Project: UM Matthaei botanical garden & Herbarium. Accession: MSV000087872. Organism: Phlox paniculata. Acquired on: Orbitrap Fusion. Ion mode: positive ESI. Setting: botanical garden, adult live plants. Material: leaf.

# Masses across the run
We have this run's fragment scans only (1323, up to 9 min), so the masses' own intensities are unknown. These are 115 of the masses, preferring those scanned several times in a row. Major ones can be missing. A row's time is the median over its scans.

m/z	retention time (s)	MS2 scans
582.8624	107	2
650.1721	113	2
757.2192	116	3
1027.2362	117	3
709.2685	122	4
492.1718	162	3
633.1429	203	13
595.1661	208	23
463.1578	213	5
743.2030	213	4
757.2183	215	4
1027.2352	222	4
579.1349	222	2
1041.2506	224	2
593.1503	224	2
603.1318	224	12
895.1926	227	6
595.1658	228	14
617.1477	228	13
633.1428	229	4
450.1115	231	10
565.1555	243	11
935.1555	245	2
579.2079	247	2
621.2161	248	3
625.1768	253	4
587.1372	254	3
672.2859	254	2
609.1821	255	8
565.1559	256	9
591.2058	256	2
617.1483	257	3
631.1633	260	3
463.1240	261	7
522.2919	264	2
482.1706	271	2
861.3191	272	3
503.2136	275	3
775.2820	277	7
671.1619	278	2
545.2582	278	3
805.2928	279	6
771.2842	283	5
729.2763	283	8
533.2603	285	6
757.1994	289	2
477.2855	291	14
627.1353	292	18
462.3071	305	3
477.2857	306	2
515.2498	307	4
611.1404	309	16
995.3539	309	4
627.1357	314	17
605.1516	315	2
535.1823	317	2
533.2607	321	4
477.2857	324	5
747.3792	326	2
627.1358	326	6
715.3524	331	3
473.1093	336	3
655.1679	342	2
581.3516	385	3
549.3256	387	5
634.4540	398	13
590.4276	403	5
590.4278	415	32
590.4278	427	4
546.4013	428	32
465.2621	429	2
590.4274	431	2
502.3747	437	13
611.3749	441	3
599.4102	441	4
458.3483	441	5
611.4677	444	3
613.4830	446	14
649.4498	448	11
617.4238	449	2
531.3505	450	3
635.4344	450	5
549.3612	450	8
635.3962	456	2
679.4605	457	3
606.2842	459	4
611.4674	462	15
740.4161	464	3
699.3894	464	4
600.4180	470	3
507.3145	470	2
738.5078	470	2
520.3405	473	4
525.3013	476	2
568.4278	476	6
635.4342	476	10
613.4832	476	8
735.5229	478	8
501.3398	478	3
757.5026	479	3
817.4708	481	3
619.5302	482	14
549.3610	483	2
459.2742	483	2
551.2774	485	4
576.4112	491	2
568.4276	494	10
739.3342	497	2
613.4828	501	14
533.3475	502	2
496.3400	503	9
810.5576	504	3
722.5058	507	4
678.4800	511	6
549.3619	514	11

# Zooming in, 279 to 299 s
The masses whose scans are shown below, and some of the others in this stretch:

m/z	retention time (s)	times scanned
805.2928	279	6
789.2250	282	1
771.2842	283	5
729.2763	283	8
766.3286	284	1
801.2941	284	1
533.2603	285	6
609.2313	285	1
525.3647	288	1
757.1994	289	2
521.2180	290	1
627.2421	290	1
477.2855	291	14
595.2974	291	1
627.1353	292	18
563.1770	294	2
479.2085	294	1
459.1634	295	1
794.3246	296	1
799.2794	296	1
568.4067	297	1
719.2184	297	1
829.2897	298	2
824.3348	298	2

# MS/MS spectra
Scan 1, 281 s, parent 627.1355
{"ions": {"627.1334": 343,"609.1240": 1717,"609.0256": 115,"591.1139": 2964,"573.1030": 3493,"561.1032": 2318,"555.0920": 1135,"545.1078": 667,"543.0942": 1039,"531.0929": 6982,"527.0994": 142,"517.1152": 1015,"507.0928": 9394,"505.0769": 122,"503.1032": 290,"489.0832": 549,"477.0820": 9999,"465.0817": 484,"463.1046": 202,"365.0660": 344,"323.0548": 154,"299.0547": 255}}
Ion C30H27O15+, likely [M+H]+ of C30H26O15; structure open. (p = 0.74).
Annotated peaks:
627.1334 C30H27O15+ precursor
609.1240 C30H25O14+ (H2O lost)
591.1139 C30H23O13+ (2 H2O lost)
573.1030 C30H21O12+ (3 H2O lost)
561.1032 C29H21O12+
555.0920 C30H19O11+
545.1078 C29H21O11+
543.0942 C29H19O11+
531.0929 C28H19O11+
517.1152 C28H21O10+ (C2H6O5 lost)
507.0928 C26H19O11+ (C4H8O4 lost)
489.0832 C26H17O10+ (C4H10O5 lost)
477.0820 C25H17O10+ (C5H10O5 lost)
465.0817 C24H17O10+ (C6H10O5 lost)

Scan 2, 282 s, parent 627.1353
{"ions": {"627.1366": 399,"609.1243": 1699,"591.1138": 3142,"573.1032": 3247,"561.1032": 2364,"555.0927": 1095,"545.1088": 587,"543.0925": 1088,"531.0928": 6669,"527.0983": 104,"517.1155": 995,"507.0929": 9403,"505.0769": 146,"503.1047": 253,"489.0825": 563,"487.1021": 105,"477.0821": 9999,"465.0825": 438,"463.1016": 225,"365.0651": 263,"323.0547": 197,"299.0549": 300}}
Ion C30H27O15+, likely [M+H]+ of C30H26O15; structure open. (p = 0.74).
Annotated peaks:
627.1366 C30H27O15+ precursor
609.1243 C30H25O14+ (H2O lost)
591.1138 C30H23O13+ (2 H2O lost)
573.1032 C30H21O12+ (3 H2O lost)
561.1032 C29H21O12+
555.0927 C30H19O11+
545.1088 C29H21O11+
543.0925 C29H19O11+
531.0928 C28H19O11+
517.1155 C28H21O10+ (C2H6O5 lost)
507.0929 C26H19O11+ (C4H8O4 lost)
489.0825 C26H17O10+ (C4H10O5 lost)
477.0821 C25H17O10+ (C5H10O5 lost)
465.0825 C24H17O10+ (C6H10O5 lost)

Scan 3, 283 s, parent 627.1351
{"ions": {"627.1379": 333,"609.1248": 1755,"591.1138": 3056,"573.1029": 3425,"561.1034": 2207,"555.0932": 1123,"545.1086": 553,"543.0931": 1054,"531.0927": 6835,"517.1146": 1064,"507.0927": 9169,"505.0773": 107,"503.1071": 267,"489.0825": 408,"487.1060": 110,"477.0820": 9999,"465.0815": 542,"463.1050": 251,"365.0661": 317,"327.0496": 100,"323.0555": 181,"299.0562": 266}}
Ion C30H27O15+, likely [M+H]+ of C30H26O15; structure open. (p = 0.74).
Annotated peaks:
627.1379 C30H27O15+ precursor
609.1248 C30H25O14+ (H2O lost)
591.1138 C30H23O13+ (2 H2O lost)
573.1029 C30H21O12+ (3 H2O lost)
561.1034 C29H21O12+
555.0932 C30H19O11+
545.1086 C29H21O11+
543.0931 C29H19O11+
531.0927 C28H19O11+
517.1146 C28H21O10+ (C2H6O5 lost)
507.0927 C26H19O11+ (C4H8O4 lost)
489.0825 C26H17O10+ (C4H10O5 lost)
477.0820 C25H17O10+ (C5H10O5 lost)
465.0815 C24H17O10+ (C6H10O5 lost)

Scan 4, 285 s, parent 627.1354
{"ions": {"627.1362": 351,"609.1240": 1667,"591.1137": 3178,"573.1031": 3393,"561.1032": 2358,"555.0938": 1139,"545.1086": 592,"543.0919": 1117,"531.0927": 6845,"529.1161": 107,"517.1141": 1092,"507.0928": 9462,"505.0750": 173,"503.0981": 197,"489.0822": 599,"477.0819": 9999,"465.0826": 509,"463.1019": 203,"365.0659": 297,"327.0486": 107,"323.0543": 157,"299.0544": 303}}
Ion C30H27O15+, likely [M+H]+ of C30H26O15; structure open. (p = 0.74).
Annotated peaks:
627.1362 C30H27O15+ precursor
609.1240 C30H25O14+ (H2O lost)
591.1137 C30H23O13+ (2 H2O lost)
573.1031 C30H21O12+ (3 H2O lost)
561.1032 C29H21O12+
555.0938 C30H19O11+
545.1086 C29H21O11+
543.0919 C29H19O11+
531.0927 C28H19O11+
517.1141 C28H21O10+ (C2H6O5 lost)
507.0928 C26H19O11+ (C4H8O4 lost)
489.0822 C26H17O10+ (C4H10O5 lost)
477.0819 C25H17O10+ (C5H10O5 lost)
465.0826 C24H17O10+ (C6H10O5 lost)

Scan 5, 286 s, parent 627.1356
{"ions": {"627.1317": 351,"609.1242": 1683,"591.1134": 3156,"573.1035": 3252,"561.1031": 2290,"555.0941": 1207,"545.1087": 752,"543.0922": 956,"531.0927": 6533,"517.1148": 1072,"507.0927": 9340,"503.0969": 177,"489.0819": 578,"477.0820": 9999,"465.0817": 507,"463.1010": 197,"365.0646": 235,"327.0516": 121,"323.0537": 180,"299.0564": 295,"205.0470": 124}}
Ion C30H27O15+, likely [M+H]+ of C30H26O15; structure open. (p = 0.74).
Annotated peaks:
627.1317 C30H27O15+ precursor
609.1242 C30H25O14+ (H2O lost)
591.1134 C30H23O13+ (2 H2O lost)
573.1035 C30H21O12+ (3 H2O lost)
561.1031 C29H21O12+
555.0941 C30H19O11+
545.1087 C29H21O11+
543.0922 C29H19O11+
531.0927 C28H19O11+
517.1148 C28H21O10+ (C2H6O5 lost)
507.0927 C26H19O11+ (C4H8O4 lost)
489.0819 C26H17O10+ (C4H10O5 lost)
477.0820 C25H17O10+ (C5H10O5 lost)
465.0817 C24H17O10+ (C6H10O5 lost)

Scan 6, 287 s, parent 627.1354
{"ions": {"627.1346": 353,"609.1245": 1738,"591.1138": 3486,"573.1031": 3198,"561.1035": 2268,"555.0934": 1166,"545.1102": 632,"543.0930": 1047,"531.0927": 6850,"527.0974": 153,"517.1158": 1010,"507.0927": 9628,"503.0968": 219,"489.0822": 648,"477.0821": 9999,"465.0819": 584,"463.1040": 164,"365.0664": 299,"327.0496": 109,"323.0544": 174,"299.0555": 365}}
Ion C30H27O15+, likely [M+H]+ of C30H26O15; structure open. (p = 0.74).
Annotated peaks:
627.1346 C30H27O15+ precursor
609.1245 C30H25O14+ (H2O lost)
591.1138 C30H23O13+ (2 H2O lost)
573.1031 C30H21O12+ (3 H2O lost)
561.1035 C29H21O12+
555.0934 C30H19O11+
545.1102 C29H21O11+
543.0930 C29H19O11+
531.0927 C28H19O11+
517.1158 C28H21O10+ (C2H6O5 lost)
507.0927 C26H19O11+ (C4H8O4 lost)
489.0822 C26H17O10+ (C4H10O5 lost)
477.0821 C25H17O10+ (C5H10O5 lost)
465.0819 C24H17O10+ (C6H10O5 lost)

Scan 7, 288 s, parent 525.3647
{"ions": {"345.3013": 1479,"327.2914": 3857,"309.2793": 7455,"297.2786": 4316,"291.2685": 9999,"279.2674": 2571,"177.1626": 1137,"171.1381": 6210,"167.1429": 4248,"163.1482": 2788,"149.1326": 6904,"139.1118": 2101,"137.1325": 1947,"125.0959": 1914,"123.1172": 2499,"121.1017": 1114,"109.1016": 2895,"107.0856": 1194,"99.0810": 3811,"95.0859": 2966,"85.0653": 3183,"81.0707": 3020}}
Tentative composition C26H53O10+. This scan alone may not settle the call. (p = 0.72).
Annotated peaks:
345.3013 C20H41O4+ (C6H12O6 lost)
327.2914 C20H39O3+ (C6H14O7 lost)
297.2786 C19H37O2+
279.2674 C19H35O+
171.1381 C10H19O2+
167.1429 C11H19O+
163.1482 C12H19+
149.1326 C11H17+
139.1118 C9H15O+
137.1325 C10H17+
125.0959 C8H13O+
123.1172 C9H15+
121.1017 C9H13+
109.1016 C8H13+
107.0856 C8H11+
99.0810 C6H11O+
95.0859 C7H11+
85.0653 C5H9O+
81.0707 C6H9+

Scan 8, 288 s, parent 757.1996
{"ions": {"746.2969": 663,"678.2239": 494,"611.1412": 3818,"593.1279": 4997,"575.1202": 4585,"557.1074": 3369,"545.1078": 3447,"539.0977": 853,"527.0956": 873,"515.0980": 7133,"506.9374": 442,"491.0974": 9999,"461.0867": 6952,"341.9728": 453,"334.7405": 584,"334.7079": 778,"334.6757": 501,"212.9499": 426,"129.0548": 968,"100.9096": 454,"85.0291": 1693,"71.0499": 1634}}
Tentative composition C36H37O18+. This scan alone may not settle the call. (p = 0.86).
Annotated peaks:
611.1412 C30H27O14+ (C6H10O4 lost)
593.1279 C30H25O13+ (C6H12O5 lost)
575.1202 C30H23O12+ (C6H14O6 lost)
545.1078 C29H21O11+
515.0980 C28H19O10+
491.0974 C26H19O10+
461.0867 C25H17O9+
129.0548 C6H9O3+
85.0291 C4H5O2+
71.0499 C4H7O+

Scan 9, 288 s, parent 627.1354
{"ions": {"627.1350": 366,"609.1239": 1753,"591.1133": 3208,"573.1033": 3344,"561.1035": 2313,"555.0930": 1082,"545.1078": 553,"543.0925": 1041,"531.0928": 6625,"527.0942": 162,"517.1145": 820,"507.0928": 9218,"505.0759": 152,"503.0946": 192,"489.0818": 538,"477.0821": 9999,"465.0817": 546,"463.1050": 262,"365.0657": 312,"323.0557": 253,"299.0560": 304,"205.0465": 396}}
Ion C30H27O15+, likely [M+H]+ of C30H26O15; structure open. (p = 0.74).
Annotated peaks:
627.1350 C30H27O15+ precursor
609.1239 C30H25O14+ (H2O lost)
591.1133 C30H23O13+ (2 H2O lost)
573.1033 C30H21O12+ (3 H2O lost)
561.1035 C29H21O12+
555.0930 C30H19O11+
545.1078 C29H21O11+
543.0925 C29H19O11+
531.0928 C28H19O11+
517.1145 C28H21O10+ (C2H6O5 lost)
507.0928 C26H19O11+ (C4H8O4 lost)
489.0818 C26H17O10+ (C4H10O5 lost)
477.0821 C25H17O10+ (C5H10O5 lost)
465.0817 C24H17O10+ (C6H10O5 lost)

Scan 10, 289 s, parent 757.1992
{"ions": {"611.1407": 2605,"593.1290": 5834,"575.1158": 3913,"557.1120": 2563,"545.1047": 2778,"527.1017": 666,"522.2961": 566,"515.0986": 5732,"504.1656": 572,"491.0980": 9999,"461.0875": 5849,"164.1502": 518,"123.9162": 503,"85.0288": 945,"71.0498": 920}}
Tentative composition C36H37O18+. This scan alone may not settle the call. (p = 0.90).
Annotated peaks:
611.1407 C30H27O14+ (C6H10O4 lost)
593.1290 C30H25O13+ (C6H12O5 lost)
557.1120 C23H25O16+
527.1017 C22H23O15+
515.0986 C28H19O10+
491.0980 C26H19O10+
461.0875 C25H17O9+
85.0288 C4H5O2+
71.0498 C4H7O+

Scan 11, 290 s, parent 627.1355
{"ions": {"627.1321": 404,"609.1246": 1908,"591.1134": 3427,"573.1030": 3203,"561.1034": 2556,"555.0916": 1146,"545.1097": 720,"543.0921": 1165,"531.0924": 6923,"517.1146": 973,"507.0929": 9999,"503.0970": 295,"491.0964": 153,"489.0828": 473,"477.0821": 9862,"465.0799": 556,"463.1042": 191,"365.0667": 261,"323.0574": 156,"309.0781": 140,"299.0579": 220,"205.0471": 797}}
Ion C30H27O15+, likely [M+H]+ of C30H26O15; structure open. (p = 0.74).
Annotated peaks:
627.1321 C30H27O15+ precursor
609.1246 C30H25O14+ (H2O lost)
591.1134 C30H23O13+ (2 H2O lost)
573.1030 C30H21O12+ (3 H2O lost)
561.1034 C29H21O12+
555.0916 C30H19O11+
545.1097 C29H21O11+
543.0921 C29H19O11+
531.0924 C28H19O11+
517.1146 C28H21O10+ (C2H6O5 lost)
507.0929 C26H19O11+ (C4H8O4 lost)
489.0828 C26H17O10+ (C4H10O5 lost)
477.0821 C25H17O10+ (C5H10O5 lost)
465.0799 C24H17O10+ (C6H10O5 lost)

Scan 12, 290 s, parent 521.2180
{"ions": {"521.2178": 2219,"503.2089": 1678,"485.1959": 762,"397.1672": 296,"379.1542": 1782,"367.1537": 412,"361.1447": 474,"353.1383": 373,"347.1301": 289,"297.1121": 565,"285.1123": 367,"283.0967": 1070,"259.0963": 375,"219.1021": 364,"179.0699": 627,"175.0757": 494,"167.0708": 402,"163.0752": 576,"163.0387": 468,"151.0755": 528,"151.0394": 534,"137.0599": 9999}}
Composition C30H33O8+; not identified further. (p = 0.98).
Annotated peaks:
521.2178 C30H33O8+ precursor
503.2089 C30H31O7+ (H2O lost)
485.1959 C30H29O6+ (2 H2O lost)
379.1542 C23H23O5+ (C7H10O3 lost)
367.1537 C22H23O5+ (C8H10O3 lost)
361.1447 C23H21O4+ (C7H12O4 lost)
297.1121 C18H17O4+
283.0967 C17H15O4+
179.0699 C10H11O3+
175.0757 C11H11O2+
167.0708 C9H11O3+
163.0752 C10H11O2+
163.0387 C9H7O3+
151.0755 C9H11O2+
151.0394 C8H7O3+
137.0599 C8H9O2+

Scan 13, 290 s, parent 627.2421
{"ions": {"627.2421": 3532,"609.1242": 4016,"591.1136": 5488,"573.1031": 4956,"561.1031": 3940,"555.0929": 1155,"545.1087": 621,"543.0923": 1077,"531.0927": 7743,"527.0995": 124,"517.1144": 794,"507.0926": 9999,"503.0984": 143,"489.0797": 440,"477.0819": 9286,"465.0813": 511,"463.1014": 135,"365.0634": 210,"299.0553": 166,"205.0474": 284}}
Composition C31H40NaO12+; not identified further. This scan alone may not settle the call. Much of the strong signal is not assigned to this ion.

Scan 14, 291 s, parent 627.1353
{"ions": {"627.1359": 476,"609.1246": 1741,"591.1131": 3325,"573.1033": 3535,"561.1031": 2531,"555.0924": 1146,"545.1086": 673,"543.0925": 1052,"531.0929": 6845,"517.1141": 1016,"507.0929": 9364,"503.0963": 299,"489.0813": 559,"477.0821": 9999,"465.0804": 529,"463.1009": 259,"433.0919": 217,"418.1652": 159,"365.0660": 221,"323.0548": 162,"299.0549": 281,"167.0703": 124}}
Ion C30H27O15+, likely [M+H]+ of C30H26O15; structure open. (p = 0.74).
Annotated peaks:
627.1359 C30H27O15+ precursor
609.1246 C30H25O14+ (H2O lost)
591.1131 C30H23O13+ (2 H2O lost)
573.1033 C30H21O12+ (3 H2O lost)
561.1031 C29H21O12+
555.0924 C30H19O11+
545.1086 C29H21O11+
543.0925 C29H19O11+
531.0929 C28H19O11+
517.1141 C28H21O10+ (C2H6O5 lost)
507.0929 C26H19O11+ (C4H8O4 lost)
489.0813 C26H17O10+ (C4H10O5 lost)
477.0821 C25H17O10+ (C5H10O5 lost)
465.0804 C24H17O10+ (C6H10O5 lost)

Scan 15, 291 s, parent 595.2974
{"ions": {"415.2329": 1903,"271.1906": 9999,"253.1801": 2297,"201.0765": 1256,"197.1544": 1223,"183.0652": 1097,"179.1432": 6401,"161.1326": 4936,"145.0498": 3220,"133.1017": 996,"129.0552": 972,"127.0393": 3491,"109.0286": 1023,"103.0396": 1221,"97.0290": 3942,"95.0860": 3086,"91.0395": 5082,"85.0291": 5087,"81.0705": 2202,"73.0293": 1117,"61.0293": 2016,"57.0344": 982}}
Neutral losses: C6H12O6 to 415.2329, C12H20O10 to 271.1906. Tentative formulas, best first: C27H47O14+ 0.69. Top candidate: [M+H]+ of C27H46O14. Assuming C27H47O14+: peaks explained: 415.2329 C21H35O8+, 271.1906 C15H27O4+, 253.1801 C15H25O3+, 201.0765 C9H13O5+, 197.1544 C12H21O2+, 183.0652 C9H11O4+, 179.1432 C12H19O+, 161.1326 C12H17+, 145.0498 C6H9O4+, 133.1017 C10H13+, 129.0552 C6H9O3+, 127.0393 C6H7O3+, 109.0286 C6H5O2+, 103.0396 C4H7O3+, 97.0290 C5H5O2+, 95.0860 C7H11+, 91.0395 C3H7O3+, 85.0291 C4H5O2+, 81.0705 C6H9+, 73.0293 C3H5O2+, 61.0293 C2H5O2+, 57.0344 C3H5O+. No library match.

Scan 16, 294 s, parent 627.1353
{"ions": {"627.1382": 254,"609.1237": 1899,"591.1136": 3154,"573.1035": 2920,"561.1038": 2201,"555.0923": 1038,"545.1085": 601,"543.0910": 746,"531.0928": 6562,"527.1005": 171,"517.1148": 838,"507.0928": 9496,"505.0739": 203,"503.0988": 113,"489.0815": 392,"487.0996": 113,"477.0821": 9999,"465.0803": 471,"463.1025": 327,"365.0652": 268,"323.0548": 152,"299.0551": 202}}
Ion C30H27O15+, likely [M+H]+ of C30H26O15; structure open. (p = 0.74).
Annotated peaks:
627.1382 C30H27O15+ precursor
609.1237 C30H25O14+ (H2O lost)
591.1136 C30H23O13+ (2 H2O lost)
573.1035 C30H21O12+ (3 H2O lost)
561.1038 C29H21O12+
555.0923 C30H19O11+
545.1085 C29H21O11+
543.0910 C29H19O11+
531.0928 C28H19O11+
517.1148 C28H21O10+ (C2H6O5 lost)
507.0928 C26H19O11+ (C4H8O4 lost)
477.0821 C25H17O10+ (C5H10O5 lost)
465.0803 C24H17O10+ (C6H10O5 lost)

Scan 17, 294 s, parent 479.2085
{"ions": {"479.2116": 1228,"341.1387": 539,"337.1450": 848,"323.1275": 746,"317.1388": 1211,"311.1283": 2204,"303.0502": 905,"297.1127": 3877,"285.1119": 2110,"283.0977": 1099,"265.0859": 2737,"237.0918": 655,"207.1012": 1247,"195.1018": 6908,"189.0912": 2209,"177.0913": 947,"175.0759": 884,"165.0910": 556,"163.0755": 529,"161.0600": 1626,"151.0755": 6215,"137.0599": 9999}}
Tentative composition C28H31O7+. (p = 0.81).
Annotated peaks:
479.2116 C28H31O7+ precursor
341.1387 C20H21O5+ (C8H10O2 lost)
337.1450 C21H21O4+ (C7H10O3 lost)
323.1275 C20H19O4+ (C8H12O3 lost)
317.1388 C18H21O5+ (C10H10O2 lost)
311.1283 C19H19O4+ (C9H12O3 lost)
303.0502 C15H11O7+ (C13H20 lost)
297.1127 C18H17O4+ (C10H14O3 lost)
285.1119 C17H17O4+ (C11H14O3 lost)
283.0977 C17H15O4+ (C11H16O3 lost)
265.0859 C17H13O3+
237.0918 C16H13O2+
207.1012 C12H15O3+
195.1018 C11H15O3+
189.0912 C12H13O2+
177.0913 C11H13O2+
175.0759 C11H11O2+
165.0910 C10H13O2+
163.0755 C10H11O2+
161.0600 C10H9O2+
151.0755 C9H11O2+
137.0599 C8H9O2+

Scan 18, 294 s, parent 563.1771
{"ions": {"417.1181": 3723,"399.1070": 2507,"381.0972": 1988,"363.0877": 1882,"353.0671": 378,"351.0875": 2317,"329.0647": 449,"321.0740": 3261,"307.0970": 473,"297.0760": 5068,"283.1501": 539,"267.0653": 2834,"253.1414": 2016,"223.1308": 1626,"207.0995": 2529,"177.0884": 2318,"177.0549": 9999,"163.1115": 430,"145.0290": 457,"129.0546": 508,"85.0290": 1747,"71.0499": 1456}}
Ion C27H31O13+, likely [M+H]+ of C27H30O13; structure open. (p = 0.82).
Annotated peaks:
417.1181 C21H21O9+ (C6H10O4 lost)
399.1070 C21H19O8+ (C6H12O5 lost)
381.0972 C21H17O7+ (C6H14O6 lost)
351.0875 C20H15O6+
329.0647 C17H13O7+
307.0970 C19H15O4+
297.0760 C17H13O5+
267.0653 C16H11O4+
177.0549 C10H9O3+
163.1115 C11H15O+
145.0290 C9H5O2+
129.0546 C6H9O3+
85.0290 C4H5O2+
71.0499 C4H7O+
Structure candidates for C27H30O13 [M+H]+, most likely first:
CC1OC(OC2C(c3c(O)cc4oc(-c5ccccc5)cc(=O)c4c3O)OC(CO)C(O)C2O)C(O)C(O)C1O 0.06
CC1OC(OC2C(c3c(O)ccc4c(=O)cc(-c5ccc(O)cc5)oc34)OC(CO)C(O)C2O)C(O)C(O)C1O 0.06
not listed 0.88

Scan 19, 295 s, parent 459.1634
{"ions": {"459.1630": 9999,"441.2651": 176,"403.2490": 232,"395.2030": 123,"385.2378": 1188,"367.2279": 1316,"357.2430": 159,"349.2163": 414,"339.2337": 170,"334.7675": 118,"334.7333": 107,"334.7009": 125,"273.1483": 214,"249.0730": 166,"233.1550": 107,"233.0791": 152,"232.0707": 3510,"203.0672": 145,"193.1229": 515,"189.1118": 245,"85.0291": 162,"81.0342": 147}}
Tentative composition C22H28NaO9+. (p = 0.59).
Annotated peaks:
459.1630 C22H28NaO9+ precursor
273.1483 C17H21O3+ (C5H7NaO6 lost)
249.0730 C11H14NaO5+
233.0791 C11H14NaO4+
232.0707 C11H13NaO4+•
203.0672 C10H12NaO3+
193.1229 C12H17O2+
189.1118 C9H17O4+
85.0291 C4H5O2+
81.0342 C5H5O+
Structure candidates for C22H28O9 [M+Na]+, most likely first:
COc1cc(C(O)C(CO)Oc2c(OC)cc(C=CCO)cc2OC)cc(OC)c1O 0.20
not listed 0.80

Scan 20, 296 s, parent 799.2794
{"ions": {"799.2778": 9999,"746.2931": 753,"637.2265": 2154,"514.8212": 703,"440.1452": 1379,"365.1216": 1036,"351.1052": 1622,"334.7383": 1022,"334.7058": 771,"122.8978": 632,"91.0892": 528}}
Ion C38H48NaO17+, likely [M+Na]+ of C38H48O17; structure open. This scan alone may not settle the call. (p = 0.90).
Annotated peaks:
799.2778 C38H48NaO17+ precursor
637.2265 C32H38NaO12+ (C6H10O5 lost)
351.1052 C15H20NaO8+
Structure candidates for C38H48O17 [M+Na]+, most likely first:
COc1cc(C(O)C(CO)Oc2c(OC)cc(C3OCC4C(c5cc(OC)c(O)c(OC)c5)OCC34)cc2OC)ccc1OC1OC(CO)C(O)C(O)C1O (in silico) 0.10
COc1cc(C(O)C(CO)Oc2c(OC)cc(C3OC(c4cc(OC)c(O)c(OC)c4)C4COCC34)cc2OC)ccc1OC1OC(CO)C(O)C(O)C1O 0.04
not listed 0.86

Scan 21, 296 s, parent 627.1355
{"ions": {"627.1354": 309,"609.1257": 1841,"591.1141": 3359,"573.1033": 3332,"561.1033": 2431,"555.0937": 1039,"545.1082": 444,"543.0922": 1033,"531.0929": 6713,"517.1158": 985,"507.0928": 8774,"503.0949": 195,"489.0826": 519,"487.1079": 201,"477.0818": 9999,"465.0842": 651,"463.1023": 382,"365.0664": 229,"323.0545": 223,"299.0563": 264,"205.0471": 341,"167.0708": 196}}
Tentative composition C30H27O15+. (p = 0.79).
Annotated peaks:
627.1354 C30H27O15+ precursor
609.1257 C30H25O14+ (H2O lost)
591.1141 C30H23O13+ (2 H2O lost)
573.1033 C30H21O12+ (3 H2O lost)
561.1033 C29H21O12+
555.0937 C30H19O11+
545.1082 C29H21O11+
543.0922 C29H19O11+
531.0929 C28H19O11+
517.1158 C28H21O10+ (C2H6O5 lost)
507.0928 C26H19O11+ (C4H8O4 lost)
489.0826 C26H17O10+ (C4H10O5 lost)
477.0818 C25H17O10+ (C5H10O5 lost)
465.0842 C24H17O10+ (C6H10O5 lost)

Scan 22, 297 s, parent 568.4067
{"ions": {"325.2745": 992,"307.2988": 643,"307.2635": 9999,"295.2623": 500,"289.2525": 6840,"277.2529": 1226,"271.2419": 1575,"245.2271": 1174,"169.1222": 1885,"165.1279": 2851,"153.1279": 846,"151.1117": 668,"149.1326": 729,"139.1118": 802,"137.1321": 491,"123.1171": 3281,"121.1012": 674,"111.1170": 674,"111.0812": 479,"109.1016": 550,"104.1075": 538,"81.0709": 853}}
By mass alone: 165.1279 C11H17O+, 153.1279 C10H17O+, 149.1326 C11H17+, 139.1118 C9H15O+, 123.1171 C9H15+, 121.1012 C9H13+, 111.1170 C8H15+, 109.1016 C8H13+, 104.1075 C5H14NO+. Tentative formulas, best first: C28H58NO10+ 0.23. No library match.

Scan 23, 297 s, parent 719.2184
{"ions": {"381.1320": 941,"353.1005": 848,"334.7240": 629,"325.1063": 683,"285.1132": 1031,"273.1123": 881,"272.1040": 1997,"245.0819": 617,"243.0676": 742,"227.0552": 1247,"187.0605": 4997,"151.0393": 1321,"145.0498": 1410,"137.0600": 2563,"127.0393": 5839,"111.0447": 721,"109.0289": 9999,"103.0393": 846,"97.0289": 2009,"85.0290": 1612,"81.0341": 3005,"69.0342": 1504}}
Composition C34H39O17+; not identified further. (p = 0.90).
Annotated peaks:
381.1320 C22H21O6+
353.1005 C20H17O6+
325.1063 C19H17O5+
285.1132 C17H17O4+
273.1123 C16H17O4+
272.1040 C16H16O4+•
245.0819 C14H13O4+
227.0552 C10H11O6+
187.0605 C8H11O5+
151.0393 C8H7O3+
145.0498 C6H9O4+
137.0600 C8H9O2+
127.0393 C6H7O3+
111.0447 C6H7O2+
109.0289 C6H5O2+
103.0393 C4H7O3+
97.0289 C5H5O2+
85.0290 C4H5O2+
81.0341 C5H5O+
69.0342 C4H5O+

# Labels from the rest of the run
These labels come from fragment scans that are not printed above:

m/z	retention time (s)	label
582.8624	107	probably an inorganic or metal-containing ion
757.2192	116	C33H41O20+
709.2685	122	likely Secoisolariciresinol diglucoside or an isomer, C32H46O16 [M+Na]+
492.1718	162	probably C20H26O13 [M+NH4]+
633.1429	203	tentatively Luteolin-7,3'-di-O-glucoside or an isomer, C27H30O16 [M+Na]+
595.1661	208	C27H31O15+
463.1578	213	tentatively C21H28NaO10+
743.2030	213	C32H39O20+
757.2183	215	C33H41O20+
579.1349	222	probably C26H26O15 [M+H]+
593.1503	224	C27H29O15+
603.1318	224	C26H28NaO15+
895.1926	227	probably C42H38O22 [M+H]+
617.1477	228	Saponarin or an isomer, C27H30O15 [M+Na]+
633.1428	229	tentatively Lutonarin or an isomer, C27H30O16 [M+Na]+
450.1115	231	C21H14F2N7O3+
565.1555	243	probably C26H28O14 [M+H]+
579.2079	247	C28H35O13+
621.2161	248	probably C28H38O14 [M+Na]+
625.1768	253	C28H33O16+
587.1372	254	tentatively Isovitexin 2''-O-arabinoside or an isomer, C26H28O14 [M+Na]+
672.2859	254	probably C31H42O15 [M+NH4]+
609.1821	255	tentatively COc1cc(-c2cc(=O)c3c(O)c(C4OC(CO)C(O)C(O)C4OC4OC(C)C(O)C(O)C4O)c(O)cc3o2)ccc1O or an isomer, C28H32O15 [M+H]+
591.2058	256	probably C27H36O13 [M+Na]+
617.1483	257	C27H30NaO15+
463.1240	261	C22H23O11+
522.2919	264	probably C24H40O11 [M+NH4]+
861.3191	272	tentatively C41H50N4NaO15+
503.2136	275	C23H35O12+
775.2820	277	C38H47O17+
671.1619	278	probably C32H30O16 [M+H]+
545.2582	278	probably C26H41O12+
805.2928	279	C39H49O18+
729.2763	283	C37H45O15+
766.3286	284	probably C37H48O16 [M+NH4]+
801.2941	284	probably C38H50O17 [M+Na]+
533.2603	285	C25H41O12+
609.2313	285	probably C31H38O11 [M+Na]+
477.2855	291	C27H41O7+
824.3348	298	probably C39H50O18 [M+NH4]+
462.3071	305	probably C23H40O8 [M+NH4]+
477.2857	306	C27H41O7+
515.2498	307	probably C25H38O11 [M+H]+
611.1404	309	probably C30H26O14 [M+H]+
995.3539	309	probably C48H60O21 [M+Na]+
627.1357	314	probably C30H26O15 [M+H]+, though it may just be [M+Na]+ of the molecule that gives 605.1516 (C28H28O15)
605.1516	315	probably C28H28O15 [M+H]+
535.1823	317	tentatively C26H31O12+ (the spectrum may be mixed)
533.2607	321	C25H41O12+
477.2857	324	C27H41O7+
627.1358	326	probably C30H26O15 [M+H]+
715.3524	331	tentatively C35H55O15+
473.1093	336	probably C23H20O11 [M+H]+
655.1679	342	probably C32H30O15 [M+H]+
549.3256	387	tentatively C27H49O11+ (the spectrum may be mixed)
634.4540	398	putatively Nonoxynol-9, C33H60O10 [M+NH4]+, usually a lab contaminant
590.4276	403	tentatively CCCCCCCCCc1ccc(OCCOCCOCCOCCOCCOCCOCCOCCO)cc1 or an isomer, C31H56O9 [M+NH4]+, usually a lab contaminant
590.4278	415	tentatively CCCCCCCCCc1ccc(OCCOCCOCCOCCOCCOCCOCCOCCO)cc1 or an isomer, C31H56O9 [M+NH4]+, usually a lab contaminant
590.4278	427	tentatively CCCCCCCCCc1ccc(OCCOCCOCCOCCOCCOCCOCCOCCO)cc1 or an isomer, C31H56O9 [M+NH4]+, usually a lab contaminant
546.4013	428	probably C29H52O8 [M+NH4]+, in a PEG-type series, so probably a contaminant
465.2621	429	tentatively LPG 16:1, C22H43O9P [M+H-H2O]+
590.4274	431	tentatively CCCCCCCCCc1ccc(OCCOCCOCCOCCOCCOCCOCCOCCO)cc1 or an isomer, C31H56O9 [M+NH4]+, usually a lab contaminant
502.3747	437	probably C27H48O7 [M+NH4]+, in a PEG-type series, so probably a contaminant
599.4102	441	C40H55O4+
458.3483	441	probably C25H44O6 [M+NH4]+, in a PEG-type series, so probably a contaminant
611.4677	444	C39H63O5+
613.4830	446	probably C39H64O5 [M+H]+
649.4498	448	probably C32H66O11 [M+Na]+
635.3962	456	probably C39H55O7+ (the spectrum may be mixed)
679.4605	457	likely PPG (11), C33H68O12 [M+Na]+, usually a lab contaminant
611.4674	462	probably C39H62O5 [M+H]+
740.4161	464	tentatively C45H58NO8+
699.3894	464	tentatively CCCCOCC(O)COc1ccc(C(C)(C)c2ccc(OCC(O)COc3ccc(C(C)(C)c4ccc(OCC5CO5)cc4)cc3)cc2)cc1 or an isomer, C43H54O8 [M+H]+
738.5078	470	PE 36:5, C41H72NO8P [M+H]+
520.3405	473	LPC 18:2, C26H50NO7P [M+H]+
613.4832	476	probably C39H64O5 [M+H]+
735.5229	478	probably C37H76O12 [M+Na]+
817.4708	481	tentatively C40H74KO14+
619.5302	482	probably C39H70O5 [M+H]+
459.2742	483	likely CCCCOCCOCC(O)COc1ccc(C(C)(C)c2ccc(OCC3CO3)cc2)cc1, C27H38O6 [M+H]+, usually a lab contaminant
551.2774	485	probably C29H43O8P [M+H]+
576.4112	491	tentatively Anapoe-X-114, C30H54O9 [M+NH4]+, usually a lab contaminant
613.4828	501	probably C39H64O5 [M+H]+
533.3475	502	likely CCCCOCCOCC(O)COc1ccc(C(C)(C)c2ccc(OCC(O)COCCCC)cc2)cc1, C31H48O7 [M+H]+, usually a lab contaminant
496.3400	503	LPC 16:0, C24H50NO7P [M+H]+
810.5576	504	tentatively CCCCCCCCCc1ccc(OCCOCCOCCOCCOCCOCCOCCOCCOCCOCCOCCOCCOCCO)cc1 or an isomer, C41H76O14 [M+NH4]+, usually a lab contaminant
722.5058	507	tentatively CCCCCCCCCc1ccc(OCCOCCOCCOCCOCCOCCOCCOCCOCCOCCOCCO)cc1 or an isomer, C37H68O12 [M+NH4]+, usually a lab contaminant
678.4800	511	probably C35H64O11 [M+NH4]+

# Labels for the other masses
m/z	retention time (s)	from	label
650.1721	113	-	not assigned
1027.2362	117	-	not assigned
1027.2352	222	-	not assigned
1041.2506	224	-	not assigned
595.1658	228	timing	probably [M+H]+ of the molecule that gives 617.1477 (Saponarin or an isomer)
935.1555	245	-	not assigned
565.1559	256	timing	probably [M+H]+ of the molecule that gives 587.1372 (tentatively Isovitexin 2''-O-arabinoside or an isomer)
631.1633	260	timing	probably [M+Na]+ of the molecule that gives 609.1821 (C28H32O15)
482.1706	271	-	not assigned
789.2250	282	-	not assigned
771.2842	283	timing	probably [M+Na]+ of the molecule that gives 766.3286 (C37H48O16)
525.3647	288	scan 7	tentatively C26H53O10+
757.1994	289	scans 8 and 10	tentatively C36H37O18+
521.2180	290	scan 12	C30H33O8+
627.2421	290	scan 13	probably C31H40NaO12+ (the spectrum may be mixed)
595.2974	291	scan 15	not assigned
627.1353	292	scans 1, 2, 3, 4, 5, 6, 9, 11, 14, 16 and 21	probably C30H26O15 [M+H]+
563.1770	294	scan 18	probably C27H30O13 [M+H]+
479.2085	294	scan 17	tentatively C28H31O7+
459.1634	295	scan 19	tentatively C22H28NaO9+
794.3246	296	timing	probably [M+NH4]+ of the molecule that gives 799.2794 (C38H48O17)
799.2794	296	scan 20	probably C38H48O17 [M+Na]+
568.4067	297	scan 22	not assigned
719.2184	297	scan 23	C34H39O17+
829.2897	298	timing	probably [M+Na]+ of the molecule that gives 824.3348 (C39H50O18)
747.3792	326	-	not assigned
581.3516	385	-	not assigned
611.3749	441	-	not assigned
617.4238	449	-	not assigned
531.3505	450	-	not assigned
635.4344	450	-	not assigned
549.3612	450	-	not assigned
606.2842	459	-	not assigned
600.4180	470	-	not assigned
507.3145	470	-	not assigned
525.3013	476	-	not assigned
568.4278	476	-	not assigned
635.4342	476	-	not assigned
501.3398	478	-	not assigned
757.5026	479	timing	probably [M+2Na-H]+ of the molecule that gives 735.5229 (C37H76O12)
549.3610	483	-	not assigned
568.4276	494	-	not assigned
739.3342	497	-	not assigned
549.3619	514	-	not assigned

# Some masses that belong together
- At 228 s, 2 masses probably come from one molecule, Saponarin or an isomer (C27H30O15): 617.1477 [M+Na]+ and 595.1658 [M+H]+.
- At 254 s, 2 masses probably come from one molecule, tentatively Isovitexin 2''-O-arabinoside or an isomer (C26H28O14): 587.1372 [M+Na]+ and 565.1559 [M+H]+.
- At 255 s, 2 masses probably come from one molecule, tentatively COc1cc(-c2cc(=O)c3c(O)c(C4OC(CO)C(O)C(O)C4OC4OC(C)C(O)C(O)C4O)c(O)cc3o2)ccc1O or an isomer (C28H32O15): 609.1821 [M+H]+ and 631.1633 [M+Na]+.
- At 284 s, 2 masses probably come from one molecule, C37H48O16: 766.3286 [M+NH4]+ and 771.2842 [M+Na]+.
- At 296 s, 2 masses probably come from one molecule, C38H48O17: 799.2794 [M+Na]+ and 794.3246 [M+NH4]+.
- At 298 s, 2 masses probably come from one molecule, C39H50O18: 824.3348 [M+NH4]+ and 829.2897 [M+Na]+.
- At 478 s, 2 masses probably come from one molecule, C37H76O12: 735.5229 [M+Na]+ and 757.5026 [M+2Na-H]+.